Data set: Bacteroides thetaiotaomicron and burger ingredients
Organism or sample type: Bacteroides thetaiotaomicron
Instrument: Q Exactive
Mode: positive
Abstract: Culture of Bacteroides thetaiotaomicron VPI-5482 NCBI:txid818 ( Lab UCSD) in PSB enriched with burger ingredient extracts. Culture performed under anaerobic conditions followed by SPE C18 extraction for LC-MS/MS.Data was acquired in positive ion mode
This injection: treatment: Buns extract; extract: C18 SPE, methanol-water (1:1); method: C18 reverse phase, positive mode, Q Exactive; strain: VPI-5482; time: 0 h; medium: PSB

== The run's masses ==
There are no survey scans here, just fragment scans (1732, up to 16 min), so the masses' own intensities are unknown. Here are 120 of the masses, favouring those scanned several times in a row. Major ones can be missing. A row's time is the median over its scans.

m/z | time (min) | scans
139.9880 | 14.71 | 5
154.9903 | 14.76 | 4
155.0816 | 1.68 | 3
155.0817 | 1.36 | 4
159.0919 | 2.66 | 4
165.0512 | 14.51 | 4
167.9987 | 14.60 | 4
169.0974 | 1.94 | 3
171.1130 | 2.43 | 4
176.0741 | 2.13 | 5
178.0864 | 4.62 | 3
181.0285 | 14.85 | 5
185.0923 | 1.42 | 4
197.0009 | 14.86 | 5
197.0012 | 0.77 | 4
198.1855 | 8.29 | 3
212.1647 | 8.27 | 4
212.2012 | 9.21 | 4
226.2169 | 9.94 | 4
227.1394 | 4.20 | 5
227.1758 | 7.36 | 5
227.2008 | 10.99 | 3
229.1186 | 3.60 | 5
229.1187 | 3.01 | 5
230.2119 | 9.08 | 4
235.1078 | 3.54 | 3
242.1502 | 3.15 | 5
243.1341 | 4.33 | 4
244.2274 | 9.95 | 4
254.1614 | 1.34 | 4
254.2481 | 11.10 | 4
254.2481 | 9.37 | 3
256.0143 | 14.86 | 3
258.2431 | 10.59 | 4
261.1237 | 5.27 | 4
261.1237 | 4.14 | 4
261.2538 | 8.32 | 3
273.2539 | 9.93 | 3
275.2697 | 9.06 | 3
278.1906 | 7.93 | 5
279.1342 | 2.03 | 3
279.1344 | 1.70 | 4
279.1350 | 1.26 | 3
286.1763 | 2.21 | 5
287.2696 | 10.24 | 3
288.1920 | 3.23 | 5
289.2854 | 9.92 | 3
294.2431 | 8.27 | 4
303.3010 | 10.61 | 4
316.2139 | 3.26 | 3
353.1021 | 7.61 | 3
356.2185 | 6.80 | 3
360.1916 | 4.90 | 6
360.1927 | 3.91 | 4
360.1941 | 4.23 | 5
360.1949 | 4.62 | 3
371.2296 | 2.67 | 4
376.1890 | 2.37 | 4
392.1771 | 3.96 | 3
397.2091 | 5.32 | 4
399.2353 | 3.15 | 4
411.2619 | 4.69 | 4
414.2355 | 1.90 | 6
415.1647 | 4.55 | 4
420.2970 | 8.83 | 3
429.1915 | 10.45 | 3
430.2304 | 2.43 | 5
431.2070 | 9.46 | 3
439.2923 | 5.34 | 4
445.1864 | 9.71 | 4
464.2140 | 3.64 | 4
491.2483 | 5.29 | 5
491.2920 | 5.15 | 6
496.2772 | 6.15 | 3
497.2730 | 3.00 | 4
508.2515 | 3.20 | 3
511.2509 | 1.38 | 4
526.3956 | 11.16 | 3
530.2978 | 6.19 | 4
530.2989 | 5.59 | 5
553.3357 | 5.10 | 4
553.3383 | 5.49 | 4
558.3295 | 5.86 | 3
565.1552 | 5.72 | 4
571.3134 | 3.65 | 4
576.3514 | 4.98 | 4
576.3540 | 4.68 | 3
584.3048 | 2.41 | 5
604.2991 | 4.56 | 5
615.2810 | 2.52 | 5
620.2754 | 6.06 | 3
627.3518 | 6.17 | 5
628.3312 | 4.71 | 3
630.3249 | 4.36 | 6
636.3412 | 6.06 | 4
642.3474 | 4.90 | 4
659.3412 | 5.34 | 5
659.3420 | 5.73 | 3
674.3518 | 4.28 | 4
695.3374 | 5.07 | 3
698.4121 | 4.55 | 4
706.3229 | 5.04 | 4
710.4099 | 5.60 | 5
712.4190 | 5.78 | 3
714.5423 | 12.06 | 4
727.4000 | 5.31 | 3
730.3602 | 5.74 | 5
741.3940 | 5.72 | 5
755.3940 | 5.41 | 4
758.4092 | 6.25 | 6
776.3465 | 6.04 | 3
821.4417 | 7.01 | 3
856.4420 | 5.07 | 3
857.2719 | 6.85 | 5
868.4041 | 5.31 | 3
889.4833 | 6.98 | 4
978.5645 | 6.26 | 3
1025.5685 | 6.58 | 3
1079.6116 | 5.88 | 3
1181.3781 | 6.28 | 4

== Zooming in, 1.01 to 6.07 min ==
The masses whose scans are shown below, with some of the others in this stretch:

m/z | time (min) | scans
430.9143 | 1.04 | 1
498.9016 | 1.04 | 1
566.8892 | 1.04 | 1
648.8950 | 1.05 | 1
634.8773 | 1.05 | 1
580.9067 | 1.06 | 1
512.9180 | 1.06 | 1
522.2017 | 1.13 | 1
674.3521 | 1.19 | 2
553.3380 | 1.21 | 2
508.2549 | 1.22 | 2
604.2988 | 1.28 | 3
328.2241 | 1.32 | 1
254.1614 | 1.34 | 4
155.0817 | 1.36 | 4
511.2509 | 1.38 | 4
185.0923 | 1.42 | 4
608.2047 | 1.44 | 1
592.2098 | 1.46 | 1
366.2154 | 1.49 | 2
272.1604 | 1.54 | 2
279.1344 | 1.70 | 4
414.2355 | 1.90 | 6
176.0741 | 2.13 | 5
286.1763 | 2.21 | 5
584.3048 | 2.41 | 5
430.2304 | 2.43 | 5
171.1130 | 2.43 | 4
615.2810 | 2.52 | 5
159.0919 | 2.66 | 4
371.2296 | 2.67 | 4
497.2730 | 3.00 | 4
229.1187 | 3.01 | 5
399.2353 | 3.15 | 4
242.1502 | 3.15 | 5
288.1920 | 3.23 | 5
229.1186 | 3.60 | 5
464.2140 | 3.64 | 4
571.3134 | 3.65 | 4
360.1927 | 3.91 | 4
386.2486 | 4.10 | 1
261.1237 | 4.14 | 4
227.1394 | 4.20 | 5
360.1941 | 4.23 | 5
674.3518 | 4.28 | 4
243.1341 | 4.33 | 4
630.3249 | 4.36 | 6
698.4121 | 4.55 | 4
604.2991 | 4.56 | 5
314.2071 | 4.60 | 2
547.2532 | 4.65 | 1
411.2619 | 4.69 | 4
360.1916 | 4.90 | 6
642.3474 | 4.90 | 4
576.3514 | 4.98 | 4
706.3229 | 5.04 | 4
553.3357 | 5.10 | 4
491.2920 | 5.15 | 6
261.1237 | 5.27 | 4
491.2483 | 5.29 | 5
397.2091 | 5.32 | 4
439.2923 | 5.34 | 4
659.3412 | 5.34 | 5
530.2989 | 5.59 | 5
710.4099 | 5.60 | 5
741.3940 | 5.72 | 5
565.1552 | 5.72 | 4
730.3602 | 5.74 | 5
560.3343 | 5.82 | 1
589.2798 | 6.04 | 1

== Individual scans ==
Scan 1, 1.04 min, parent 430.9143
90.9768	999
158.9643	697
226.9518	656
Likely salt cluster ion. (p = 0.84)

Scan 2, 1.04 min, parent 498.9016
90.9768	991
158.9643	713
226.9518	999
Likely salt cluster ion. (p = 0.96)

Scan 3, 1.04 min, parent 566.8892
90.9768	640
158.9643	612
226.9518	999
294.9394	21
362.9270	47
Likely salt cluster ion. (p = 0.80)

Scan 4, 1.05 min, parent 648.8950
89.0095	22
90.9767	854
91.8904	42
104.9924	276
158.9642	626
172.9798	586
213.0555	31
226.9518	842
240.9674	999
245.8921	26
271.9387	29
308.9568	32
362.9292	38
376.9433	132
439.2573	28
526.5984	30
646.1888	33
Likely inorganic or metal-containing ion. (p = 0.80)

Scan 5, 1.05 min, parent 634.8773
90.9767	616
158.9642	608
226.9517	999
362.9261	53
Likely salt cluster ion. (p = 0.80)

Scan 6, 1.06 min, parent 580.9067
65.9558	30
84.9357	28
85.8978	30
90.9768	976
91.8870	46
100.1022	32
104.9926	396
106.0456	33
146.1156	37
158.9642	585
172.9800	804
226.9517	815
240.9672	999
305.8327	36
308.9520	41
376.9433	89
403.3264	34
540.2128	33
Likely inorganic or metal-containing ion. (p = 0.80)

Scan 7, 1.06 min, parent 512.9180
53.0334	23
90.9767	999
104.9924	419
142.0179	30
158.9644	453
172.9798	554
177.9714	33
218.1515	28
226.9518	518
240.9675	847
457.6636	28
Likely inorganic or metal-containing ion. (p = 0.80)

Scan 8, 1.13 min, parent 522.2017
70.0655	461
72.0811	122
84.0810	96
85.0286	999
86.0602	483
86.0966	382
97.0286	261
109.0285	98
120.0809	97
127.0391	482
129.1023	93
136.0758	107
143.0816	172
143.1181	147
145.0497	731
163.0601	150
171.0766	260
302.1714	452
Ion formula probably C18H36NO16+. (p = 0.66). Likely class: Organooxygen compounds.
Chance of each structure for C18H32O16 [M+NH4]+: 10% Melezitose, OCC1OC(OC2C(O)C(CO)OC2(CO)OC2OC(CO)C(O)C(O)C2O)C(O)C(O)C1O | 90% not listed
Annotated peaks: 163.0601 = C6H11O5+ | 145.0497 = C6H9O4+ | 136.0758 = C8H10NO+ | 127.0391 = C6H7O3+ | 120.0809 = C8H10N+ | 109.0285 = C6H5O2+ | 97.0286 = C5H5O2+ | 86.0966 = C5H12N+ | 86.0602 = C4H8NO+ | 85.0286 = C4H5O2+ | 84.0810 = C5H10N+ | 72.0811 = C4H10N+ | 70.0655 = C4H8N+

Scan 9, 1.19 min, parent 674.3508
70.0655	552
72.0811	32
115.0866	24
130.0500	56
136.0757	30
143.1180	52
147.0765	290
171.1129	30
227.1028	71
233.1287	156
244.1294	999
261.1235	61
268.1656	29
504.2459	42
[M+H]+ of C32H47N7O9; a weak lead is CC(N)C(=O)NC(C(=O)N1CCCC1C(=O)NC(Cc1ccc(O)cc1)C(=O)N1CCCC1C(=O)NC(CCC(N)=O)C(=O)O)C(C)C or something close to it. (p = 0.52).
Chance of each structure for C32H47N7O9 [M+H]+: 34% CC(N)C(=O)NC(C(=O)N1CCCC1C(=O)NC(Cc1ccc(O)cc1)C(=O)N1CCCC1C(=O)NC(CCC(N)=O)C(=O)O)C(C)C | 66% not listed
Annotated peaks: 504.2459 = C24H34N5O7+ | 261.1235 = C14H17N2O3+ | 244.1294 = C10H18N3O4+ | 233.1287 = C13H17N2O2+ | 227.1028 = C10H15N2O4+ | 147.0765 = C5H11N2O3+ | 143.1180 = C7H15N2O+ | 130.0500 = C5H8NO3+ | 70.0655 = C4H8N+

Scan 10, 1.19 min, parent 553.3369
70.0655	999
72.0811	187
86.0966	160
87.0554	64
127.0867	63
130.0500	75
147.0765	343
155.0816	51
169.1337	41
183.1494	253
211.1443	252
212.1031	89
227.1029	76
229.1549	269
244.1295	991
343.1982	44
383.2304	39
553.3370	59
[M+H]+ of C26H44N6O7; a weak lead is CC(C)CC(N)C(=O)N1CCCC1C(=O)NC(C(=O)N1CCCC1C(=O)NC(CCC(N)=O)C(=O)O)C(C)C or something close to it. (p = 0.52).
Chance of each structure for C26H44N6O7 [M+H]+: 33% CC(C)CC(N)C(=O)N1CCCC1C(=O)NC(C(=O)N1CCCC1C(=O)NC(CCC(N)=O)C(=O)O)C(C)C | 67% not listed
Annotated peaks: 553.3370 = C26H45N6O7+ precursor | 343.1982 = C15H27N4O5+ | 244.1295 = C10H18N3O4+ | 229.1549 = C11H21N2O3+ | 227.1029 = C10H15N2O4+ | 212.1031 = C9H14N3O3+ | 211.1443 = C11H19N2O2+ | 183.1494 = C10H19N2O+ | 169.1337 = C9H17N2O+ | 155.0816 = C7H11N2O2+ | 147.0765 = C5H11N2O3+ | 130.0500 = C5H8NO3+ | 127.0867 = C6H11N2O+ | 87.0554 = C3H7N2O+ | 86.0966 = C5H12N+ | 72.0811 = C4H10N+ | 70.0655 = C4H8N+

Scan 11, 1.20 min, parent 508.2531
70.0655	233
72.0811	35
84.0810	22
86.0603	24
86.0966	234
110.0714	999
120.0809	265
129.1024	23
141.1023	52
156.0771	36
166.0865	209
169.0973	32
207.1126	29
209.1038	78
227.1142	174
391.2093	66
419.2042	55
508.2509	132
C22H34N7O7+; most likely C22H33N7O7 as [M+H]+. No structure assigned. This scan alone may not settle the call. (p = 0.88).
Chance of each structure for C22H33N7O7 [M+H]+: 17% CCC(C)C(NC(=O)CNC(=O)C1CCC(=O)N1)C(=O)NC(Cc1cnc[nH]1)C(=O)NC(C)C(=O)O (in silico) | 83% not listed
Annotated peaks: 508.2509 = C22H34N7O7+ precursor | 419.2042 = C19H27N6O5+ (loss of C3H7NO2) | 391.2093 = C18H27N6O4+ | 227.1142 = C9H15N4O3+ | 209.1038 = C9H13N4O2+ | 166.0865 = C9H12NO2+ | 141.1023 = C7H13N2O+ | 120.0809 = C8H10N+ | 110.0714 = C5H8N3+ | 86.0966 = C5H12N+ | 70.0655 = C4H8N+

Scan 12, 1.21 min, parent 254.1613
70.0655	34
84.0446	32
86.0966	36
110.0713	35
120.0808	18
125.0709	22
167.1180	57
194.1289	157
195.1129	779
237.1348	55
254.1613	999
[M+H]+ of C11H19N5O2; a weak lead is Verpacamide A, NC(N)=NCCCC1NC(=O)C2CCCN2C1=O or something close to it. (p = 0.60). Likely class: Carboxylic acids and derivatives.
Annotated peaks: 254.1613 = C11H20N5O2+ precursor | 237.1348 = C11H17N4O2+ (loss of NH3) | 195.1129 = C10H15N2O2+ (loss of CH5N3) | 194.1289 = C10H16N3O+ (loss of CH4N2O) | 167.1180 = C9H15N2O+ (loss of C2H5N3O) | 110.0713 = C5H8N3+ | 86.0966 = C5H12N+ | 84.0446 = C4H6NO+ | 70.0655 = C4H8N+

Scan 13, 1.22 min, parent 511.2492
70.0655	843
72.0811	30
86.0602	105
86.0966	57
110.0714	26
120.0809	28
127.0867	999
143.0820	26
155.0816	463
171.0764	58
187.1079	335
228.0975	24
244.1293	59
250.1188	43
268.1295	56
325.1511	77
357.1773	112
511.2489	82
[M+H]+ of C22H34N6O8; a weak lead is CC(NC(=O)C1CCCN1C(=O)CNC(=O)C1CC(O)CN1C(=O)C1CCCN1C(=O)CN)C(=O)O or something close to it. (p = 0.65). Likely class: Polypeptides.
Annotated peaks: 511.2489 = C22H35N6O8+ precursor | 357.1773 = C15H25N4O6+ | 325.1511 = C14H21N4O5+ | 268.1295 = C12H18N3O4+ | 250.1188 = C12H16N3O3+ | 244.1293 = C10H18N3O4+ | 187.1079 = C8H15N2O3+ | 171.0764 = C7H11N2O3+ | 155.0816 = C7H11N2O2+ | 127.0867 = C6H11N2O+ | 86.0966 = C5H12N+ | 86.0602 = C4H8NO+ | 70.0655 = C4H8N+

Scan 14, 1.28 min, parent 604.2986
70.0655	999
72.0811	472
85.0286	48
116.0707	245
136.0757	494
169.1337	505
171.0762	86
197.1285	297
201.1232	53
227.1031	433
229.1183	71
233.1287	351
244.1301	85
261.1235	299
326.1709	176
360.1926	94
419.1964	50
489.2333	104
[M+H]+ of C29H41N5O9; a weak lead is beta-casochemotide-1, CC(C)C(NC(=O)C1CCCN1C(=O)C(N)Cc1ccc(O)cc1)C(=O)NC(CCC(=O)O)C(=O)N1CCCC1C(=O)O or something close to it. (p = 0.53). Likely class: Polypeptides.
Chance of each structure for C29H41N5O9 [M+H]+: 45% beta-casochemotide-1, CC(C)C(NC(=O)C1CCCN1C(=O)C(N)Cc1ccc(O)cc1)C(=O)NC(CCC(=O)O)C(=O)N1CCCC1C(=O)O | 55% not listed
Annotated peaks: 489.2333 = C24H33N4O7+ | 360.1926 = C19H26N3O4+ | 326.1709 = C15H24N3O5+ | 261.1235 = C14H17N2O3+ | 244.1301 = C10H18N3O4+ | 233.1287 = C13H17N2O2+ | 229.1183 = C10H17N2O4+ | 227.1031 = C10H15N2O4+ | 201.1232 = C9H17N2O3+ | 197.1285 = C10H17N2O2+ | 171.0762 = C7H11N2O3+ | 169.1337 = C9H17N2O+ | 136.0757 = C8H10NO+ | 116.0707 = C5H10NO2+ | 85.0286 = C4H5O2+ | 72.0811 = C4H10N+ | 70.0655 = C4H8N+

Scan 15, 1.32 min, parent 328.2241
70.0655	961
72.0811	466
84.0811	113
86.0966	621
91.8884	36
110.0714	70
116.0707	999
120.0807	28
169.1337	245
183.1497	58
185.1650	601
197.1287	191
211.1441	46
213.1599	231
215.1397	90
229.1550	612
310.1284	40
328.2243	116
C16H30N3O4+; most likely C16H29N3O4 as [M+H]+. No structure assigned. (p = 0.98). Likely class: Carboxylic acids and derivatives.
Chance of each structure for C16H29N3O4 [M+H]+: 14% Ile-Val-Pro, CCC(C)C(N)C(=O)NC(C(=O)N1CCCC1C(=O)O)C(C)C | 6% Leu-Val-Pro, CC(C)CC(N)C(=O)NC(C(=O)N1CCCC1C(=O)O)C(C)C | 6% Val-Ile-Pro, CCC(C)C(NC(=O)C(N)C(C)C)C(=O)N1CCCC1C(=O)O | 74% not listed
Annotated peaks: 328.2243 = C16H30N3O4+ precursor | 229.1550 = C11H21N2O3+ (loss of C5H9NO) | 215.1397 = C10H19N2O3+ | 213.1599 = C11H21N2O2+ | 211.1441 = C11H19N2O2+ | 197.1287 = C10H17N2O2+ | 185.1650 = C10H21N2O+ | 183.1497 = C10H19N2O+ | 169.1337 = C9H17N2O+ | 116.0707 = C5H10NO2+ | 110.0714 = C5H8N3+ | 86.0966 = C5H12N+ | 84.0811 = C5H10N+ | 72.0811 = C4H10N+ | 70.0655 = C4H8N+

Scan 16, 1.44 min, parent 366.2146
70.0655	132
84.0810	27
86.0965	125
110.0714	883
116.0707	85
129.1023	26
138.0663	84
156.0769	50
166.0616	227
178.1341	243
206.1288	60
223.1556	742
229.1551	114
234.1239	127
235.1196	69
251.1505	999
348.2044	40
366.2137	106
C17H28N5O4+; most likely C17H27N5O4 as [M+H]+. No structure assigned. (p = 1.00). Likely class: Carboxylic acids and derivatives.
Chance of each structure for C17H27N5O4 [M+H]+: 17% CCC(C)C(NC(=O)C(N)Cc1cnc[nH]1)C(=O)N1CCCC1C(=O)O | 16% CC(C)CC(NC(=O)C(N)Cc1cnc[nH]1)C(=O)N1CCCC1C(=O)O | 67% not listed
Annotated peaks: 366.2137 = C17H28N5O4+ precursor | 348.2044 = C17H26N5O3+ (loss of H2O) | 251.1505 = C12H19N4O2+ | 235.1196 = C11H15N4O2+ | 234.1239 = C12H16N3O2+ | 229.1551 = C11H21N2O3+ | 223.1556 = C11H19N4O+ | 206.1288 = C11H16N3O+ | 178.1341 = C10H16N3+ | 166.0616 = C7H8N3O2+ | 156.0769 = C6H10N3O2+ | 138.0663 = C6H8N3O+ | 116.0707 = C5H10NO2+ | 110.0714 = C5H8N3+ | 86.0965 = C5H12N+ | 70.0655 = C4H8N+

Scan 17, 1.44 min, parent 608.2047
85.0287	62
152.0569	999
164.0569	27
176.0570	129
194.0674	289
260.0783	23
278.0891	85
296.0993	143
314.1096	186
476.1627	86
C22H34N5O15+; most likely C22H33N5O15 as [M+H]+. No structure assigned. (p = 0.82).
Annotated peaks: 476.1627 = C17H26N5O11+ | 314.1096 = C11H16N5O6+ | 296.0993 = C11H14N5O5+ | 278.0891 = C11H12N5O4+ | 194.0674 = C7H8N5O2+ | 176.0570 = C7H6N5O+ | 152.0569 = C5H6N5O+ | 85.0287 = C4H5O2+

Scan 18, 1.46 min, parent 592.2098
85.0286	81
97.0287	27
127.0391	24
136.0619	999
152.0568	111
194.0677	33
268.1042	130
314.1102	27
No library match. Ranked ion formulas (unconfirmed): C22H34N5O14+ 0.78. The first would be C22H33N5O14 as [M+H]+. Assuming C22H34N5O14+: assigned ions: 268.1042 C10H14N5O4+, 152.0568 C5H6N5O+, 136.0619 C5H6N5+, 85.0286 C4H5O2+. Losses from the precursor: C12H20O10 to 268.1042.

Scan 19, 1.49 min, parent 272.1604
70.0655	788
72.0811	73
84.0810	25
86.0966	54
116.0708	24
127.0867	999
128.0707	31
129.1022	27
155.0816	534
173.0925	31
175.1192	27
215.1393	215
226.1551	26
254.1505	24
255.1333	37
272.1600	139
[M+H]+ of C12H21N3O4; a weak lead is Gly-Pro-Val, CC(C)C(NC(=O)C1CCCN1C(=O)CN)C(=O)O or something close to it. (p = 0.68). Likely class: Polypeptides.
Annotated peaks: 272.1600 = C12H22N3O4+ precursor | 215.1393 = C10H19N2O3+ (loss of C2H3NO) | 155.0816 = C7H11N2O2+ | 127.0867 = C6H11N2O+ | 86.0966 = C5H12N+ | 72.0811 = C4H10N+ | 70.0655 = C4H8N+

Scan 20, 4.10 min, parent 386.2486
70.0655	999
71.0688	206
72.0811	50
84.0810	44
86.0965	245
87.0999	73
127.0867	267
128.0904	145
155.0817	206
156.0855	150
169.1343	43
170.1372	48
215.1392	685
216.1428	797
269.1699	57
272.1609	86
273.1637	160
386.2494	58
C18H33N4O5+; most likely C18H32N4O5 as [M+H]+. No structure assigned. What was isolated is the M+1 isotope of that ion. (p = 0.80)

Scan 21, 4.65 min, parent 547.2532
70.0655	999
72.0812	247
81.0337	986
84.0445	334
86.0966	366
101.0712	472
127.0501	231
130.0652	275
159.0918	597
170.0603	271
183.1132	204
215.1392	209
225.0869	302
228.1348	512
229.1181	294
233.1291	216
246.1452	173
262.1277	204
C25H35N6O8+; most likely C25H34N6O8 as [M+H]+. No structure assigned. This scan alone may not settle the call. (p = 0.77).
Chance of each structure for C25H34N6O8 [M+H]+: 16% CC(C)C(NC(=O)C(CCC(N)=O)NC(=O)C(CC(=O)O)NC(=O)C(N)Cc1c[nH]c2ccccc12)C(=O)O (in silico) | 84% not listed
Annotated peaks: 246.1452 = C10H20N3O4+ | 233.1291 = C13H17N2O2+ | 229.1181 = C10H17N2O4+ | 228.1348 = C10H18N3O3+ | 225.0869 = C10H13N2O4+ | 215.1392 = C10H19N2O3+ | 183.1132 = C9H15N2O2+ | 170.0603 = C11H8NO+ | 159.0918 = C10H11N2+ | 130.0652 = C9H8N+ | 127.0501 = C5H7N2O2+ | 101.0712 = C4H9N2O+ | 86.0966 = C5H12N+ | 84.0445 = C4H6NO+ | 81.0337 = C5H5O+ | 72.0812 = C4H10N+ | 70.0655 = C4H8N+

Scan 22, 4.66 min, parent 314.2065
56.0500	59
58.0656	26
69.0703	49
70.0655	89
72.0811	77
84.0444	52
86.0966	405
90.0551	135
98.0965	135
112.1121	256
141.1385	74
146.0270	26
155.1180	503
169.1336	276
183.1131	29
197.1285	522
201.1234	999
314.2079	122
C15H28N3O4+; most likely C15H27N3O4 as [M+H]+. No structure assigned. (p = 0.77).
Annotated peaks: 314.2079 = C15H28N3O4+ precursor | 201.1234 = C9H17N2O3+ | 197.1285 = C10H17N2O2+ | 169.1336 = C9H17N2O+ | 155.1180 = C8H15N2O+ | 141.1385 = C8H17N2+ | 112.1121 = C7H14N+ | 98.0965 = C6H12N+ | 90.0551 = C3H8NO2+ | 86.0966 = C5H12N+ | 84.0444 = C4H6NO+ | 72.0811 = C4H10N+ | 70.0655 = C4H8N+ | 69.0703 = C5H9+ | 56.0500 = C3H6N+

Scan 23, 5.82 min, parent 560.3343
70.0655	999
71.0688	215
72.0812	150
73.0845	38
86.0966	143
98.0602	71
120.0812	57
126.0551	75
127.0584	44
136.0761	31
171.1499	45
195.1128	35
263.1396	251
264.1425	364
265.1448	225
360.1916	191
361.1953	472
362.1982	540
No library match. Formula: undetermined. By mass alone: 126.0551 C6H8NO2+, 120.0812 C8H10N+, 98.0602 C5H8NO+, 86.0966 C5H12N+, 72.0812 C4H10N+, 70.0655 C4H8N+. Possible markers: 70.0655 (proline immonium).

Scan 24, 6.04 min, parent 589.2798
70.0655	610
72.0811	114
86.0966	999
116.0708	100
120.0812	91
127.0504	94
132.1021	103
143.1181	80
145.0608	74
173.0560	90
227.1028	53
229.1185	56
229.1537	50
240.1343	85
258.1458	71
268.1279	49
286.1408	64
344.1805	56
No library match. Formula: undetermined. By mass alone: 173.0560 C6H9N2O4+, 145.0608 C5H9N2O3+, 143.1181 C7H15N2O+, 132.1021 C6H14NO2+, 127.0504 C5H7N2O2+, 120.0812 C8H10N+, 116.0708 C5H10NO2+, 86.0966 C5H12N+, 72.0811 C4H10N+, 70.0655 C4H8N+. Possible markers: 86.0966 (leucine or isoleucine immonium), 70.0655 (proline immonium).

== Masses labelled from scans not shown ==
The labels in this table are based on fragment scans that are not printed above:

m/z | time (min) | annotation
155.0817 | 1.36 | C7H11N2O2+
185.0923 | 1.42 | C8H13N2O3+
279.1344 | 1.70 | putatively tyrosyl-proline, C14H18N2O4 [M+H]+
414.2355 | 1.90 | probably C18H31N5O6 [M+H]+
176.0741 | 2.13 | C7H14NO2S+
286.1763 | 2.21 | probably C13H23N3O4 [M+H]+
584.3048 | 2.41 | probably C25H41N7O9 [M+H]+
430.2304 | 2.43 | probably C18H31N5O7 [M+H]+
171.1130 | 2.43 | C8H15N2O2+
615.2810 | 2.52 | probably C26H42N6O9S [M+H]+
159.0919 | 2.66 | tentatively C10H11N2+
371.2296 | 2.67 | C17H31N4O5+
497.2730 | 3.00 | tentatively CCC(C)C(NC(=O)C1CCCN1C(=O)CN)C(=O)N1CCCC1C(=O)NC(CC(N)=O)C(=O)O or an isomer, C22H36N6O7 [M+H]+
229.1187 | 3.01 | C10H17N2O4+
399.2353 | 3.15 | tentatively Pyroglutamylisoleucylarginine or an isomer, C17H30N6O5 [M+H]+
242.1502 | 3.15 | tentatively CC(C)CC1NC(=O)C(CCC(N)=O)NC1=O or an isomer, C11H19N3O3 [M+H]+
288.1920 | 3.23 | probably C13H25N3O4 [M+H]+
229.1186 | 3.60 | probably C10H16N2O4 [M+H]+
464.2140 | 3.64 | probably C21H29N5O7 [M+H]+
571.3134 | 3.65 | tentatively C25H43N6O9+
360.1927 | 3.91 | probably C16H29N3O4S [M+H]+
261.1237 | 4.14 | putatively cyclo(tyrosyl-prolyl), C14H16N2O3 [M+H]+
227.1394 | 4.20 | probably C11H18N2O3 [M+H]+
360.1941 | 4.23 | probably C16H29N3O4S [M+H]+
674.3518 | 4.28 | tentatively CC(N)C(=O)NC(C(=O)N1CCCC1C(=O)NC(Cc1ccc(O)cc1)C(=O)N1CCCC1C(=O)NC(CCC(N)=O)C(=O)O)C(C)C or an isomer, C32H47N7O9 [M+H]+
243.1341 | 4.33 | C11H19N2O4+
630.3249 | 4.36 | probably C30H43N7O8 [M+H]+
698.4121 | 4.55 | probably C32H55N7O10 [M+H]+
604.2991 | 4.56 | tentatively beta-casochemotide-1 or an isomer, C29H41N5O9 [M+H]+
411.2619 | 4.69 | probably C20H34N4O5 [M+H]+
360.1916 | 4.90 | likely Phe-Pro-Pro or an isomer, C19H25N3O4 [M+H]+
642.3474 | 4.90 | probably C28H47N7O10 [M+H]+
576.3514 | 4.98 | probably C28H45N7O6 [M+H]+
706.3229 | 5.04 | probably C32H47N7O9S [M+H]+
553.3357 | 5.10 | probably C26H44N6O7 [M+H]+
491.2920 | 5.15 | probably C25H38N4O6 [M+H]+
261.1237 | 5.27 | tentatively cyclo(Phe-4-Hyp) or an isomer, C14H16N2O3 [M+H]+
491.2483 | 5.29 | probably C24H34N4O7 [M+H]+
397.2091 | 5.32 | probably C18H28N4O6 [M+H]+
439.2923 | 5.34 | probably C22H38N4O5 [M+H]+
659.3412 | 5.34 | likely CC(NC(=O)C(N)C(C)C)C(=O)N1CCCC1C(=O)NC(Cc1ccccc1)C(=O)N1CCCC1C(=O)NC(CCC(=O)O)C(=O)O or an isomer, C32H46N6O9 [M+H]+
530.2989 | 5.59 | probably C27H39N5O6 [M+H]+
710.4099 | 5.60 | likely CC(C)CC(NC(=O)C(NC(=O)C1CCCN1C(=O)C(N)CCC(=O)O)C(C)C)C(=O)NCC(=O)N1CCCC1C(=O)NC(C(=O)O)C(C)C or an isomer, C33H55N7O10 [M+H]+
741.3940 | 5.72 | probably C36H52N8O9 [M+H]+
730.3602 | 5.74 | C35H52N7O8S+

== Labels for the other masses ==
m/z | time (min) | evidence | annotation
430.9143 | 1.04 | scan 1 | probably a salt cluster ion
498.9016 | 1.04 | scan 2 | probably a salt cluster ion
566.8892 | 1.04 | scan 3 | probably a salt cluster ion
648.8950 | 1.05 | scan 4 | probably an inorganic or metal-containing ion
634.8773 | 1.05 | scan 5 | probably a salt cluster ion
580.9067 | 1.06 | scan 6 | probably an inorganic or metal-containing ion
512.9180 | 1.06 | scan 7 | probably an inorganic or metal-containing ion
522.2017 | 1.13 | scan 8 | tentatively C18H36NO16+
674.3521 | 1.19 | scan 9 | tentatively CC(N)C(=O)NC(C(=O)N1CCCC1C(=O)NC(Cc1ccc(O)cc1)C(=O)N1CCCC1C(=O)NC(CCC(N)=O)C(=O)O)C(C)C or an isomer, C32H47N7O9 [M+H]+
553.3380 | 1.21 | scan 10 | tentatively CC(C)CC(N)C(=O)N1CCCC1C(=O)NC(C(=O)N1CCCC1C(=O)NC(CCC(N)=O)C(=O)O)C(C)C or an isomer, C26H44N6O7 [M+H]+
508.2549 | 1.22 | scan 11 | probably C22H33N7O7 [M+H]+
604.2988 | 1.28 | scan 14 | tentatively beta-casochemotide-1 or an isomer, C29H41N5O9 [M+H]+
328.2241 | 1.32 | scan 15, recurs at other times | probably C16H29N3O4 [M+H]+ (perhaps background, or a peak's tail)
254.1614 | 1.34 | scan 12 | tentatively Verpacamide A or an isomer, C11H19N5O2 [M+H]+
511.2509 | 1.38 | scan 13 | tentatively CC(NC(=O)C1CCCN1C(=O)CNC(=O)C1CC(O)CN1C(=O)C1CCCN1C(=O)CN)C(=O)O or an isomer, C22H34N6O8 [M+H]+
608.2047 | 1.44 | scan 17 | probably C22H33N5O15 [M+H]+
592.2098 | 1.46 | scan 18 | unlabelled
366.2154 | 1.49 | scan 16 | probably C17H27N5O4 [M+H]+
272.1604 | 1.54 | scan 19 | tentatively Gly-Pro-Val or an isomer, C12H21N3O4 [M+H]+
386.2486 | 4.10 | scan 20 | perhaps an isotope peak of C18H33N4O5+
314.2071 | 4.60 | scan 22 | probably C15H27N3O4 [M+H]+
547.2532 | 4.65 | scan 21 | probably C25H34N6O8 [M+H]+
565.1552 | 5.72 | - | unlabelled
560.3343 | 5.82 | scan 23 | unlabelled
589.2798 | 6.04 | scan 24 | unlabelled